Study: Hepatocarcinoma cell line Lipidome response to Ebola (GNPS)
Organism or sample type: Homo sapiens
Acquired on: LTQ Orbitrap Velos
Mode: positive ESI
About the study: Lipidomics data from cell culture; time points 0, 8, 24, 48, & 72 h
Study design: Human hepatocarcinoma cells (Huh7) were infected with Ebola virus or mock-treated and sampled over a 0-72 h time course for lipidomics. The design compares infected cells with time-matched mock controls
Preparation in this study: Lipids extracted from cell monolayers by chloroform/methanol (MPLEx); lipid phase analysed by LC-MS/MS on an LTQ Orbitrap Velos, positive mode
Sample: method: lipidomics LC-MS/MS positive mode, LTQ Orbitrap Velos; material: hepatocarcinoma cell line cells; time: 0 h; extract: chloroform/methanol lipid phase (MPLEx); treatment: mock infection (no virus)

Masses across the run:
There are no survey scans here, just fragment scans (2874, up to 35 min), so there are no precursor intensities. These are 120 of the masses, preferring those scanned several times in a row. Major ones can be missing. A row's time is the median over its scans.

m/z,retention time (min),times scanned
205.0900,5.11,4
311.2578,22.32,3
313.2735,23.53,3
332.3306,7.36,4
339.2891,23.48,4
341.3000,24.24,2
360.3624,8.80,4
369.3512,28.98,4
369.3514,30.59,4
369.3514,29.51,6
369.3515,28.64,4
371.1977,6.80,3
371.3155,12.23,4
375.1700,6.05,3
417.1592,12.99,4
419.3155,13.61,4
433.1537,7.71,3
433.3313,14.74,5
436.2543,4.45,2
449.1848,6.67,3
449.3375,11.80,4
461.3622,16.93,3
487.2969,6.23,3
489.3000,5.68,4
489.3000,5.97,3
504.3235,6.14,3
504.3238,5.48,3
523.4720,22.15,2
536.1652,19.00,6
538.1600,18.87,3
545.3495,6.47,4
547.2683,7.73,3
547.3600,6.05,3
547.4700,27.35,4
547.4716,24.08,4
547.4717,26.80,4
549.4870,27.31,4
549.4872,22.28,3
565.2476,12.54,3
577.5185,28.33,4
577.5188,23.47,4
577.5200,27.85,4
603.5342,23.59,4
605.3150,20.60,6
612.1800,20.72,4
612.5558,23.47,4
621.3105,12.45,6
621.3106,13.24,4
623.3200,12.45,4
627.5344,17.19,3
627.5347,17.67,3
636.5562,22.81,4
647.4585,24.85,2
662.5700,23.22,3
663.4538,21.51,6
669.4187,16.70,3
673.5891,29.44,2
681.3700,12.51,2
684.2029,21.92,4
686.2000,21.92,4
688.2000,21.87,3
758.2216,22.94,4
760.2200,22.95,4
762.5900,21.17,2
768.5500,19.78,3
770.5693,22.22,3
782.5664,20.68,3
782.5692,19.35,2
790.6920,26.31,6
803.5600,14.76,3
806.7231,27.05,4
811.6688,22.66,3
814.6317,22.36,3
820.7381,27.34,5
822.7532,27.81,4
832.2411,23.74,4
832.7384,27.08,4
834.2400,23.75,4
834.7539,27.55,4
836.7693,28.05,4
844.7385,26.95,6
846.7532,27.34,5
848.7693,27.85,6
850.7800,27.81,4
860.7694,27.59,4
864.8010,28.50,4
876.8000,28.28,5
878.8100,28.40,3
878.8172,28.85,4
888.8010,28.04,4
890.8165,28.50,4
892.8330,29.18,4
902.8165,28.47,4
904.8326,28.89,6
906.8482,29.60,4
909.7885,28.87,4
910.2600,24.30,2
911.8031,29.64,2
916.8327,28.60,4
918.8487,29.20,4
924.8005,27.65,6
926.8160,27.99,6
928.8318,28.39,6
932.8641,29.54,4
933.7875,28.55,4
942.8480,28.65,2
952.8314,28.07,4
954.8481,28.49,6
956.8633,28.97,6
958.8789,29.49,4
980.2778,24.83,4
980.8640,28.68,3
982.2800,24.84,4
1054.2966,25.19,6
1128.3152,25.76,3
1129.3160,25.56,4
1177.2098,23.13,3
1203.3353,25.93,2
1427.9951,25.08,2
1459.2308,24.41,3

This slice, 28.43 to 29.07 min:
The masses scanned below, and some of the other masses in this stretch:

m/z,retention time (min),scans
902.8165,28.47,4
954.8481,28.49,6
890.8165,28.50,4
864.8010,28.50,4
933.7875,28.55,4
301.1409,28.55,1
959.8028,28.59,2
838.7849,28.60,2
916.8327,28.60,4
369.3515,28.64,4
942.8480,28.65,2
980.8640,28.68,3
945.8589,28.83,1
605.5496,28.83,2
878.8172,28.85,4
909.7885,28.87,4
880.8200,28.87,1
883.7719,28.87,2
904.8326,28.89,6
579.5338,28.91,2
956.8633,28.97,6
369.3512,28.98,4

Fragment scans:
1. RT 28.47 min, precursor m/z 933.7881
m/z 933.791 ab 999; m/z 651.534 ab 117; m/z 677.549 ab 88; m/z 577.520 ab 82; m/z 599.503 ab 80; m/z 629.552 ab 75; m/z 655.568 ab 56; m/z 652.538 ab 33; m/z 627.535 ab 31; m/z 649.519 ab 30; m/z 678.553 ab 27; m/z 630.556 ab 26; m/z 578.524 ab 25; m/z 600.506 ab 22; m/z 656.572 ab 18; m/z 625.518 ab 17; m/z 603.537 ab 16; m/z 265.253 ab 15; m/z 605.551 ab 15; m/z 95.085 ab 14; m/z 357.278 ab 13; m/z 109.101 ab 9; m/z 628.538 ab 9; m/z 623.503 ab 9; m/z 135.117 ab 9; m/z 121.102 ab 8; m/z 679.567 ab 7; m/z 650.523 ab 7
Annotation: Likely formula C59H106O6 ([M+Na]+, ion C59H106NaO6+). Estimated probability 0.87. Likely class: Glycerolipids.
Fragment ions:
933.791 = precursor
679.567 = C45H75O4+
677.549 = C43H74NaO4+
655.568 = C43H75O4+
649.519 = C41H70NaO4+
629.552 = C41H73O4+
605.551 = C39H73O4+
603.537 = C39H71O4+
577.520 = C37H69O4+
357.278 = C22H38NaO2+
265.253 = C18H33O+
135.117 = C10H15+
121.102 = C9H13+
109.101 = C8H13+
95.085 = C7H11+

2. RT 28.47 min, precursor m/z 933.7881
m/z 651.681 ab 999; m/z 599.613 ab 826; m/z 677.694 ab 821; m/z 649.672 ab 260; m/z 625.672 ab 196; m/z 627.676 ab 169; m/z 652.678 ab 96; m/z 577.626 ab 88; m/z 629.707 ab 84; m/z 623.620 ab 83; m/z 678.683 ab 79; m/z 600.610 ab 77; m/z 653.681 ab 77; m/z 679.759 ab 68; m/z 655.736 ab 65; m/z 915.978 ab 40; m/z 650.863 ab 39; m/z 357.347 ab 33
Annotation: Likely formula C59H106O6 ([M+Na]+, ion C59H106NaO6+). Estimated probability 0.81. Likely class: Glycerolipids. A better scan would help confirm this.
Fragment ions:
653.681 = C43H89O3+

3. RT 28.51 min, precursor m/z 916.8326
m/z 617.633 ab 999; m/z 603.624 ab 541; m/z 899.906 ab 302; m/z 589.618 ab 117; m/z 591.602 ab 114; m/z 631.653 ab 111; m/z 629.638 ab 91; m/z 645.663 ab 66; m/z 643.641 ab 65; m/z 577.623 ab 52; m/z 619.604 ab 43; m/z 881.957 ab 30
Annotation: Best ion formula, uncertain: C58H110NO6+.

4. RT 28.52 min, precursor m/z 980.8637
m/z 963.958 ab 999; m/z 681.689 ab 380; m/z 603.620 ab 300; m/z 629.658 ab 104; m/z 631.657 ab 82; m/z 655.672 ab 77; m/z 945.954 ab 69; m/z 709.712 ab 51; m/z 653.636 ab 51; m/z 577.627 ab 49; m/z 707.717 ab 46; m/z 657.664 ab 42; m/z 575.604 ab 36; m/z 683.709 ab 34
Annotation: Ion formula C63H114NO6+; adduct and structure open. A better scan would help confirm this. Much of the strong signal is not assigned to this ion.

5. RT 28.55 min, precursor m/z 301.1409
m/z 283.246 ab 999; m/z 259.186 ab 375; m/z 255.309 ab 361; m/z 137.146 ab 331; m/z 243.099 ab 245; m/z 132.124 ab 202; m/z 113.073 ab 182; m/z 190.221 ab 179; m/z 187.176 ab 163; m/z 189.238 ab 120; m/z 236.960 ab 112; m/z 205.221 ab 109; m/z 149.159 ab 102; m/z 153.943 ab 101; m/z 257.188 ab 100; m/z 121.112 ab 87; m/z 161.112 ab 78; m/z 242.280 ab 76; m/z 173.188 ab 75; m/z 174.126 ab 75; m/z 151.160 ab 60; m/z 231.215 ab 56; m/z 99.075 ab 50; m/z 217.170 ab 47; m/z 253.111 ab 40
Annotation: Ion formula C16H22NaO4+; adduct and structure open. Another ion of the same compound would help confirm this. Much of the strong signal is not assigned to this ion.

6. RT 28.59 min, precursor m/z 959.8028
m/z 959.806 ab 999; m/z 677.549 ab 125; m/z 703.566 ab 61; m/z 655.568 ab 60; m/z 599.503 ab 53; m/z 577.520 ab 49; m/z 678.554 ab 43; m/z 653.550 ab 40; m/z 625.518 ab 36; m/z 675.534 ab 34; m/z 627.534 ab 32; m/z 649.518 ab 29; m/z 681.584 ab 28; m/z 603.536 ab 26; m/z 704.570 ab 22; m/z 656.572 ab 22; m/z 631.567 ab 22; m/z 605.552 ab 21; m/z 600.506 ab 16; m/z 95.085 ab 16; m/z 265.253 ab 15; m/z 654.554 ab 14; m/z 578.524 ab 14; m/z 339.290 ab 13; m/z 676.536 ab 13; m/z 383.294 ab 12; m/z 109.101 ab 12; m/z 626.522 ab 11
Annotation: Best ion formula, uncertain: C61H108NaO6+.
Fragment ions:
959.806 = precursor
703.566 = C45H76NaO4+
681.584 = C45H77O4+
675.534 = C43H72NaO4+
655.568 = C43H75O4+
631.567 = C41H75O4+
605.552 = C39H73O4+
603.536 = C39H71O4+
577.520 = C37H69O4+
339.290 = C21H39O3+
265.253 = C18H33O+
109.101 = C8H13+
95.085 = C7H11+

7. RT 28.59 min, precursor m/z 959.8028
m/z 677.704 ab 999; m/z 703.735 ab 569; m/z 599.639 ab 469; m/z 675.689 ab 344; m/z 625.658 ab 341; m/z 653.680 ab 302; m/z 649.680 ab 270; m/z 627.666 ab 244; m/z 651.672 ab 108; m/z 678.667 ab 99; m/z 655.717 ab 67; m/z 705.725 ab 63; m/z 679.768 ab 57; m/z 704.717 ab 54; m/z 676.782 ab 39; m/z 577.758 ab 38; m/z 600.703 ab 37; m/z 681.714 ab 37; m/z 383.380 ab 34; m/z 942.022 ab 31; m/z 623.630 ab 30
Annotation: Best ion formula, uncertain: C61H108NaO6+. Another ion of the same compound would help confirm this.

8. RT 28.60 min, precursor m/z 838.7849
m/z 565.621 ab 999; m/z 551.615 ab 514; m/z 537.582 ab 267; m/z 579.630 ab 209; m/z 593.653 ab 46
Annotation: Ion formula C52H104NO6+; adduct and structure open. A better scan would help confirm this.

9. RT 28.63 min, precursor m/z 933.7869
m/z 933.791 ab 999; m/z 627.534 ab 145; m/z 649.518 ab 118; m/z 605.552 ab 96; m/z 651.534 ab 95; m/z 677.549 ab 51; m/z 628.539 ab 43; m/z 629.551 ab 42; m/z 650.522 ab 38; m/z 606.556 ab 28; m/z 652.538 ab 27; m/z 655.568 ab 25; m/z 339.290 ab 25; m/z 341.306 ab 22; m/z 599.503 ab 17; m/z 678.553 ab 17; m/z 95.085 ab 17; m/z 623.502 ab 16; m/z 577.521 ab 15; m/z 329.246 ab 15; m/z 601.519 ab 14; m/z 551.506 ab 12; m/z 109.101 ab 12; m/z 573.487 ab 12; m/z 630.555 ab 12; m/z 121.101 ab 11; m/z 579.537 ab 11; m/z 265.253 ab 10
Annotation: Best ion formula, uncertain: C59H106NaO6+.
Fragment ions:
933.791 = precursor
677.549 = C43H74NaO4+
655.568 = C43H75O4+
649.518 = C41H70NaO4+
629.551 = C41H73O4+
623.502 = C39H68NaO4+
605.552 = C39H73O4+
579.537 = C37H71O4+
577.521 = C37H69O4+
551.506 = C35H67O4+
341.306 = C21H41O3+
339.290 = C21H39O3+
329.246 = C20H34NaO2+
265.253 = C18H33O+
121.101 = C9H13+
109.101 = C8H13+
95.085 = C7H11+

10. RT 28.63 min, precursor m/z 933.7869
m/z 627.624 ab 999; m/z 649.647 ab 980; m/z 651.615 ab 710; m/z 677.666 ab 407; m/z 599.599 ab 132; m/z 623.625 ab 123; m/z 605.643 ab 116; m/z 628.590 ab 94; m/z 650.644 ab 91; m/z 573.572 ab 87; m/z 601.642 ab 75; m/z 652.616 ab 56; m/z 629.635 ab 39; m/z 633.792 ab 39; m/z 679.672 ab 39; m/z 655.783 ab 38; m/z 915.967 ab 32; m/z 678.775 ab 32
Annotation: Best ion formula, uncertain: C59H106NaO6+. A better scan would help confirm this.

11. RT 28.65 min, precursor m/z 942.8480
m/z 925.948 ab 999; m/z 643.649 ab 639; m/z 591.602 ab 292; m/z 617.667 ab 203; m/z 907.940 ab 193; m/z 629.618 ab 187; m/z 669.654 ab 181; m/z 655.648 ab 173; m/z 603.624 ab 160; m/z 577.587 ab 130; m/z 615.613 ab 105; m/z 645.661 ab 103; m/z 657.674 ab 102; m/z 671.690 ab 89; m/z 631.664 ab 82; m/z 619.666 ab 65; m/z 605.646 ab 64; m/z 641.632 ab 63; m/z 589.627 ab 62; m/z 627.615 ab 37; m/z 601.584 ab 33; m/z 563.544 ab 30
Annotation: Best ion formula, uncertain: C60H112NO6+.

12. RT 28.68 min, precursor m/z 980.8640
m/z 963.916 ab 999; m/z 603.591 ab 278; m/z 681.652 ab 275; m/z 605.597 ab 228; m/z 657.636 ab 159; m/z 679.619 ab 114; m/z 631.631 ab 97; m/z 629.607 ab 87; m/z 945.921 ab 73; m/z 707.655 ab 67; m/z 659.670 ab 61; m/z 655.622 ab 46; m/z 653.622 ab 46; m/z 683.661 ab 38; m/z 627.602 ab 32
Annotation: Best ion formula, uncertain: C63H114NO6+. A better scan would help confirm this.

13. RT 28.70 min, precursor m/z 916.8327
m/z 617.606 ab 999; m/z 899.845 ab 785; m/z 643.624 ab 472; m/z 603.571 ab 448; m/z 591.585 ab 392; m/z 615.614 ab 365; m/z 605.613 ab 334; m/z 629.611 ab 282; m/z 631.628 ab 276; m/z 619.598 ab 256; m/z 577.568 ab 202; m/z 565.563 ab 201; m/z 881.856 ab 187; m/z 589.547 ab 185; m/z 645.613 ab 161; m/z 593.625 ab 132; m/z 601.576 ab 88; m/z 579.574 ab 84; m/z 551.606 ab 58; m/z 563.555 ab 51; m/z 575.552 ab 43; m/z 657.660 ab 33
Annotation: Best ion formula, uncertain: C58H110NO6+.

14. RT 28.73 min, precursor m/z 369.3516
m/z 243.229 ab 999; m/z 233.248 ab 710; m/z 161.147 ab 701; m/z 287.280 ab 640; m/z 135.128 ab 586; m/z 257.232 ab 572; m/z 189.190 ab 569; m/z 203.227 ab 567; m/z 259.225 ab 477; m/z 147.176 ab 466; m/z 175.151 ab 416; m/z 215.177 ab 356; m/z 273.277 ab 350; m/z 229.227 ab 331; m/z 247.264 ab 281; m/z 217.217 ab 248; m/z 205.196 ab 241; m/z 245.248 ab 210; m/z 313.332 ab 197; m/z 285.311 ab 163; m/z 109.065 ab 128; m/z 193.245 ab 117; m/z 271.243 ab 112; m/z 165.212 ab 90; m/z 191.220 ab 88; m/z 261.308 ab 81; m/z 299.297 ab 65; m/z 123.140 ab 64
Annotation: Ion formula C27H45+; adduct and structure open. A better scan would help confirm this. Much of the strong signal is not assigned to this ion.

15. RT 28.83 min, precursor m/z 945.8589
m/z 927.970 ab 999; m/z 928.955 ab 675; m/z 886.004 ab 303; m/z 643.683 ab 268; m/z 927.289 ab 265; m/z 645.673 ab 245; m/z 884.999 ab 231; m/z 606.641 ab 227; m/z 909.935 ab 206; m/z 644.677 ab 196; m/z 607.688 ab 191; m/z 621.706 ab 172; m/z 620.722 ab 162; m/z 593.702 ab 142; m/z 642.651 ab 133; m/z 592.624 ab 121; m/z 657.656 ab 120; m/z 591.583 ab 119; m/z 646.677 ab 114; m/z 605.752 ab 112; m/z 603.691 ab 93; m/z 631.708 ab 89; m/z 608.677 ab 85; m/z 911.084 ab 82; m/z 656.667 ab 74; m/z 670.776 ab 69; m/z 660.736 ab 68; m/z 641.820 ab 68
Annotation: Best ion formula, uncertain: C59H113N2O6+. Another ion of the same compound would help confirm this.

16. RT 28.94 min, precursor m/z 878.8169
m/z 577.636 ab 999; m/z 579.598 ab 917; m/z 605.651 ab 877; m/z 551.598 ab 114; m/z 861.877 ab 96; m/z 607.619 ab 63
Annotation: Best ion formula, uncertain: C55H108NO6+.

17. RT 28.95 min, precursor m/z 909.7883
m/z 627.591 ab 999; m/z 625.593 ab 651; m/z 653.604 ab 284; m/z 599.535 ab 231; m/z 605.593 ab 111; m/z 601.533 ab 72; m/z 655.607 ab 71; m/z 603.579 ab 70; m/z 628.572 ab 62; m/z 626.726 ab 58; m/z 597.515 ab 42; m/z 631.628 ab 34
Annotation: Likely formula C57H106O6 ([M+Na]+, ion C57H106NaO6+). Estimated probability 0.89. Likely class: Glycerolipids. A better scan would help confirm this.
Fragment ions:
627.591 = C39H79O5+
625.593 = C43H77O2+

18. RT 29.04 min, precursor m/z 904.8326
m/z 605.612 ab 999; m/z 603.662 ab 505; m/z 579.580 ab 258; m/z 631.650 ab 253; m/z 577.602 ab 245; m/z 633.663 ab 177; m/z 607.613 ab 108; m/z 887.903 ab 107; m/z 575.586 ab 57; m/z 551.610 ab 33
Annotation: Comes out with scan 17, and together they fit one molecule, C57H106O6, as [M+Na]+ there and [M+NH4]+ here. The ion is then C57H110NO6+.

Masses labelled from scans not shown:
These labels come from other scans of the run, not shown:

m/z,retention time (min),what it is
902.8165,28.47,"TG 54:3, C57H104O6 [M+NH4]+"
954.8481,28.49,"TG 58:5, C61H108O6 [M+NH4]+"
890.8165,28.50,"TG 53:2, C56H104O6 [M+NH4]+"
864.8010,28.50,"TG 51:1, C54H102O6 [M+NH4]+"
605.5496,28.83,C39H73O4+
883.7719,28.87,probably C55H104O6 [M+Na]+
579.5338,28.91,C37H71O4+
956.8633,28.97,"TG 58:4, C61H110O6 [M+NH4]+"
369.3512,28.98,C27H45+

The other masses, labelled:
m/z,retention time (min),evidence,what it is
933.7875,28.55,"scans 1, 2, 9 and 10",probably C59H106O6 [M+Na]+
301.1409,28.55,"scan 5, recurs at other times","probably C16H22NaO4+ (the spectrum may be mixed) (perhaps background, or a peak's tail)"
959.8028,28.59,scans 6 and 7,tentatively C61H108NaO6+
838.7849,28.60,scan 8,probably C52H104NO6+
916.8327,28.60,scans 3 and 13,tentatively C58H110NO6+
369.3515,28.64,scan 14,probably C27H45+ (the spectrum may be mixed)
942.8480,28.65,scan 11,tentatively C60H112NO6+
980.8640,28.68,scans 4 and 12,probably C63H114NO6+ (the spectrum may be mixed)
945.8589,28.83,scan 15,tentatively C59H113N2O6+
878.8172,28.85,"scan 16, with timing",probably [M+NH4]+ of the molecule that gives 883.7719 (C55H104O6)
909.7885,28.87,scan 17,probably C57H106O6 [M+Na]+
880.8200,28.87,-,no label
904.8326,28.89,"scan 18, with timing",probably [M+NH4]+ of the molecule that gives 909.7885 (C57H106O6)

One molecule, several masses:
- At 28.87 min, 2 masses probably come from one molecule, C57H106O6: 909.7885 [M+Na]+ and 904.8326 [M+NH4]+.
- At 28.87 min, 2 masses probably come from one molecule, C55H104O6: 883.7719 [M+Na]+ and 878.8172 [M+NH4]+.